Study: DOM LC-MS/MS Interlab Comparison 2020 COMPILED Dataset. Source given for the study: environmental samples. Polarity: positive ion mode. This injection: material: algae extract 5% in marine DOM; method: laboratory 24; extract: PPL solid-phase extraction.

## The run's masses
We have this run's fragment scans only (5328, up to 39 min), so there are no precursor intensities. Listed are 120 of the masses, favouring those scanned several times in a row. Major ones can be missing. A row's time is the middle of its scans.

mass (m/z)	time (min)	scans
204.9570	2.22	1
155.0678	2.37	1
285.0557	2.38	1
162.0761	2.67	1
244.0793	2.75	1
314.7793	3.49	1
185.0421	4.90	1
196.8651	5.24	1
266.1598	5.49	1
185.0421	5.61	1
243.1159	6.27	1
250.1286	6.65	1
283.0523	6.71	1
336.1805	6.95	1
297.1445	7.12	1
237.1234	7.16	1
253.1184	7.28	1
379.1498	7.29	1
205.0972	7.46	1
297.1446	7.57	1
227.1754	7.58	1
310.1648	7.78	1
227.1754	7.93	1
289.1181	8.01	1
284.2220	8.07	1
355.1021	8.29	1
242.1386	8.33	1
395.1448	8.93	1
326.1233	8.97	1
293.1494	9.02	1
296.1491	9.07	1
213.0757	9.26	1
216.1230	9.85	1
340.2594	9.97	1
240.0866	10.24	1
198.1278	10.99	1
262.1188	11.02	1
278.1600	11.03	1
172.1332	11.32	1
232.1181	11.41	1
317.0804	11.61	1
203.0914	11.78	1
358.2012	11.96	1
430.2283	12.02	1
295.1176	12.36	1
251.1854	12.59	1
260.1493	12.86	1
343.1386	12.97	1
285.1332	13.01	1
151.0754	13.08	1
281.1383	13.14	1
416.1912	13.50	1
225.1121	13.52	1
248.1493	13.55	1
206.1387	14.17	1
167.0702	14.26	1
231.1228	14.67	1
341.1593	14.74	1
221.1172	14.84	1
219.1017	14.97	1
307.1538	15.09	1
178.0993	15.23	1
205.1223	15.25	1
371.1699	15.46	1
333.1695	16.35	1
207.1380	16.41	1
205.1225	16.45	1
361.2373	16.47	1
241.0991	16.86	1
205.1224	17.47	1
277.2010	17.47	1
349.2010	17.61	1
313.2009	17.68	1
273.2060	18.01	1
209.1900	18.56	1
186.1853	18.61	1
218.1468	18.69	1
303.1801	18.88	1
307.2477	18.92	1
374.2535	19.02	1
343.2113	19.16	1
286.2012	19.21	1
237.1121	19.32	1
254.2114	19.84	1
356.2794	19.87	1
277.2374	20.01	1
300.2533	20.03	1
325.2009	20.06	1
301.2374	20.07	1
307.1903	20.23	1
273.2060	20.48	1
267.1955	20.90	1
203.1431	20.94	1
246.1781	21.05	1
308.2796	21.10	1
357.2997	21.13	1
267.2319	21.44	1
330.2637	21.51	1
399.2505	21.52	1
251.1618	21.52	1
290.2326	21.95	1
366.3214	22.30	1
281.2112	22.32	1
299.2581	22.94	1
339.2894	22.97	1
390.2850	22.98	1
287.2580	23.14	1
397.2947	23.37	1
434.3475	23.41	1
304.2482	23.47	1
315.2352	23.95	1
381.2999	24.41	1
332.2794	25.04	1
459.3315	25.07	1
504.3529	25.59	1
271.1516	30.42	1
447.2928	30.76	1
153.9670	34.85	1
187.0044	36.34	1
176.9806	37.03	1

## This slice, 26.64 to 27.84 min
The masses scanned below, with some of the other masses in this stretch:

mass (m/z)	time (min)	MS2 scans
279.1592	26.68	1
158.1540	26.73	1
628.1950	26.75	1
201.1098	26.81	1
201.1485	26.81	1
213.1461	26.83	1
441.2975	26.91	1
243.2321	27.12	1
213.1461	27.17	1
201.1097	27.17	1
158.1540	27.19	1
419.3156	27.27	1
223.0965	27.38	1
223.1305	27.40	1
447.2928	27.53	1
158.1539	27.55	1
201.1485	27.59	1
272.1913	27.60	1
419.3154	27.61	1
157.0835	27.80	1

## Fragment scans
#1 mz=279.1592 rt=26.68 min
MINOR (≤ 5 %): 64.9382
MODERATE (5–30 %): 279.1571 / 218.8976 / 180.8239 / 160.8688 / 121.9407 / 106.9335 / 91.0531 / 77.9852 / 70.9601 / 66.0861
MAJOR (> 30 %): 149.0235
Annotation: C16H23O4+; most likely C16H22O4 as [M+H]+. No structure assigned. (p = 0.87). Likely class: Benzene and substituted derivatives.
Candidates for C16H22O4 [M+H]+, with the chance of each:
- Dibutyl phthalate, CCCCOC(=O)c1ccccc1C(=O)OCCCC, p=0.13
- Octyl hydrogen phthalate, CCCCCCCCOC(=O)c1ccccc1C(=O)O, p=0.04
- Diisobutyl phthalate, CC(C)COC(=O)c1ccccc1C(=O)OCC(C)C, p=0.04
- other, p=0.79
Peak formulas, by exact mass:
- m/z 279.1571 C16H23O4+ precursor
- m/z 149.0235 C8H5O3+ (C8H18O lost)

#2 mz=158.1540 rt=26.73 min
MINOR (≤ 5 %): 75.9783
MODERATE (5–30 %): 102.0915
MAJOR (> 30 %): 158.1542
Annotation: C9H20NO+; most likely C9H19NO as [M+H]+. No structure assigned. A better scan would help confirm this. (p = 0.85).
Peak formulas, by exact mass:
- m/z 158.1542 C9H20NO+ precursor
- m/z 102.0915 C5H12NO+ (C4H8 lost)

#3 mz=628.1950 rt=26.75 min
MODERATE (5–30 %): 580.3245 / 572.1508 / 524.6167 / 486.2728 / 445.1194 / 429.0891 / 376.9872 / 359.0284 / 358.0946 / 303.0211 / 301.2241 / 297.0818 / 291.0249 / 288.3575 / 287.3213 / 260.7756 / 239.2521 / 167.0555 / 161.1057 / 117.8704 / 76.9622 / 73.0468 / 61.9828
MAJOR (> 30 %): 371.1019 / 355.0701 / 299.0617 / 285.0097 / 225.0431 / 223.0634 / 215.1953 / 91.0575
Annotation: Reads as siloxane background ion. (p = 0.95)

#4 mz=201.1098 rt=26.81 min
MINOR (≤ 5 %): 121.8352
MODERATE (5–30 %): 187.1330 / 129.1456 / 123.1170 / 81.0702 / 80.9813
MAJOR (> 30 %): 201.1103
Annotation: Tentative composition C8H18NaO4+. This spectrum alone may not be enough to confirm it.

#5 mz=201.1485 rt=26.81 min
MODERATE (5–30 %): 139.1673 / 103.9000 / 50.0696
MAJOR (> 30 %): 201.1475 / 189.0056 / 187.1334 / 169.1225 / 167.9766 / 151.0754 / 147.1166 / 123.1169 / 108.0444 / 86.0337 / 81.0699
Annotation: Tentative composition C11H21O3+. (p = 0.74).
Peak formulas, by exact mass:
- m/z 201.1475 C11H21O3+ precursor
- m/z 187.1334 C10H19O3+ (CH2 lost)
- m/z 169.1225 C10H17O2+ (CH4O lost)
- m/z 147.1166 C11H15+ (3 H2O lost)
- m/z 123.1169 C9H15+ (C2H6O3 lost)
- m/z 81.0699 C6H9+ (C5H12O3 lost)

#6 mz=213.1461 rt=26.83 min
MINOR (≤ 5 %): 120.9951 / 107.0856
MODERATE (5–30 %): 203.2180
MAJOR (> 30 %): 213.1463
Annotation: Ion formula C10H22NaO3+; adduct and structure open. This ion alone may not settle the call.

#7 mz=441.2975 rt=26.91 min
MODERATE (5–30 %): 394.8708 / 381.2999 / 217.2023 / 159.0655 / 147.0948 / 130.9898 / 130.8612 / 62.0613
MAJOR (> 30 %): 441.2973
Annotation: Ion formula C26H42NaO4+; adduct and structure open. This ion alone may not settle the call.

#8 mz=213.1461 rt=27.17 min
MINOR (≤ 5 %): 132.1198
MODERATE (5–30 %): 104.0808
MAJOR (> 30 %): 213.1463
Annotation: Ion formula C10H22NaO3+; adduct and structure open. This ion alone may not settle the call.

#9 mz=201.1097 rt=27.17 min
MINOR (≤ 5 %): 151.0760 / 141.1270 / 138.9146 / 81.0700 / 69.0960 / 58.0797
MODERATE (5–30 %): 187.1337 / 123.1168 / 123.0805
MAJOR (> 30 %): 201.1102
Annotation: Tentative composition C8H18NaO4+. This spectrum alone may not be enough to confirm it.

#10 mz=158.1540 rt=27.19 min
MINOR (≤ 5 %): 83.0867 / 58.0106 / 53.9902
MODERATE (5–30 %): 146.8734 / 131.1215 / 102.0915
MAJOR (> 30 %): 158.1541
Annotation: C9H20NO+; most likely C9H19NO as [M+H]+. No structure assigned.

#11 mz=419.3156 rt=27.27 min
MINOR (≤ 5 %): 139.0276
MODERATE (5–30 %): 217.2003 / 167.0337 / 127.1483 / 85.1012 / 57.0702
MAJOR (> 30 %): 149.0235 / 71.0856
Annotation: Formula only (level 4): ion C26H43O4+; adduct uncertain.
Peak formulas, by exact mass:
- m/z 167.0337 C8H7O4+
- m/z 149.0235 C8H5O3+
- m/z 127.1483 C9H19+
- m/z 85.1012 C6H13+
- m/z 71.0856 C5H11+
- m/z 57.0702 C4H9+

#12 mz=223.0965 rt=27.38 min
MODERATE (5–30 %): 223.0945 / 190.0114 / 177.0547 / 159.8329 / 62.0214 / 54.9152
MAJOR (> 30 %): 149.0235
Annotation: [M+H]+ of C12H14O4, probably Diethyl phthalate, CCOC(=O)c1ccccc1C(=O)OCC. (p = 0.88).
Candidates for C12H14O4 [M+H]+, with the chance of each:
- Diethyl phthalate, CCOC(=O)c1ccccc1C(=O)OCC, p=0.88
- 3,3-diethoxy-2-benzofuran-1-one, CCOC1(OCC)OC(=O)c2ccccc21, p=0.05
- other, p=0.07
Peak formulas, by exact mass:
- m/z 223.0945 C12H15O4+ precursor
- m/z 177.0547 C10H9O3+ (C2H6O lost)
- m/z 149.0235 C8H5O3+ (C4H10O lost)

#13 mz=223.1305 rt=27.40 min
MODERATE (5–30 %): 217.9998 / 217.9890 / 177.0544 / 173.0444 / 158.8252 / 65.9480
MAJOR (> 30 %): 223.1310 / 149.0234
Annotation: Ion formula C11H20NaO3+; adduct and structure open. This ion alone may not settle the call. Some main peaks are unassigned, so the spectrum may be mixed.

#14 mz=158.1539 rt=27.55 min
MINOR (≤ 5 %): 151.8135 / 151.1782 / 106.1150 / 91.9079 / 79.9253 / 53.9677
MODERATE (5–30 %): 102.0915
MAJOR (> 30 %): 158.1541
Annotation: C9H20NO+; most likely C9H19NO as [M+H]+. No structure assigned.

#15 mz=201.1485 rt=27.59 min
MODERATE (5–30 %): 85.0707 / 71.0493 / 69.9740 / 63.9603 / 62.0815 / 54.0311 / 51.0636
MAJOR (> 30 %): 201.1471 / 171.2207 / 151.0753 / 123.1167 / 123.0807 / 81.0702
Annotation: C11H21O3+; most likely C11H20O3 as [M+H]+. No structure assigned.

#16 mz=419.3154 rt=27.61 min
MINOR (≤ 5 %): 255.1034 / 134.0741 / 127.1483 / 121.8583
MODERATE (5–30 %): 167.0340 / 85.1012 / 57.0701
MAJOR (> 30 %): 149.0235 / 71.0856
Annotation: Precursor ion composition C26H43O4+; no structure assigned.
Peak formulas, by exact mass:
- m/z 167.0340 C8H7O4+
- m/z 149.0235 C8H5O3+
- m/z 127.1483 C9H19+
- m/z 85.1012 C6H13+
- m/z 71.0856 C5H11+
- m/z 57.0701 C4H9+

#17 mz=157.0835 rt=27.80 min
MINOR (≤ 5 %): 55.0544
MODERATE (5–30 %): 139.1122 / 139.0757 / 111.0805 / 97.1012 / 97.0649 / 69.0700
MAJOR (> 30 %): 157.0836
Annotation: Tentative composition C6H14NaO3+. A better scan would help confirm this.

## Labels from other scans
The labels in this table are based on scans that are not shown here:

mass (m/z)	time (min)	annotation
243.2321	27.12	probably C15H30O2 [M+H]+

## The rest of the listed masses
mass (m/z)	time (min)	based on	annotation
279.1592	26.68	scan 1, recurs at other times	probably C16H22O4 [M+H]+ (perhaps background, or a peak's tail)
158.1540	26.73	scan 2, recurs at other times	probably C9H19NO [M+H]+ (perhaps background, or a peak's tail)
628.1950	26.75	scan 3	probably a siloxane background ion
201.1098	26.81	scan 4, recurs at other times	tentatively C8H18NaO4+ (perhaps background, or a peak's tail)
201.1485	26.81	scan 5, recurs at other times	tentatively C11H21O3+ (perhaps background, or a peak's tail)
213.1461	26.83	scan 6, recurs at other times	probably C10H22NaO3+ (perhaps background, or a peak's tail)
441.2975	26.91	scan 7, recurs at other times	probably C26H42NaO4+ (perhaps background, or a peak's tail)
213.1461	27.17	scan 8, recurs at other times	probably C10H22NaO3+ (perhaps background, or a peak's tail)
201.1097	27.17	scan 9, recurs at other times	tentatively C8H18NaO4+ (perhaps background, or a peak's tail)
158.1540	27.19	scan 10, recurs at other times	probably C9H19NO [M+H]+ (perhaps background, or a peak's tail)
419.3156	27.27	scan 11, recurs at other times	C26H43O4+ (perhaps background, or a peak's tail)
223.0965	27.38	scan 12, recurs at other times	likely Diethyl phthalate, C12H14O4 [M+H]+, usually a lab contaminant (perhaps background, or a peak's tail)
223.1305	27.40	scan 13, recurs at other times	probably C11H20NaO3+ (the spectrum may be mixed) (perhaps background, or a peak's tail)
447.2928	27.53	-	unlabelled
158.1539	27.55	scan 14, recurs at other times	probably C9H19NO [M+H]+ (perhaps background, or a peak's tail)
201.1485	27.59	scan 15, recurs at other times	probably C11H20O3 [M+H]+ (perhaps background, or a peak's tail)
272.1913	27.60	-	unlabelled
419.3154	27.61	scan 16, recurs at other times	C26H43O4+ (perhaps background, or a peak's tail)
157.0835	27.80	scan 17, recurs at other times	tentatively C6H14NaO3+ (perhaps background, or a peak's tail)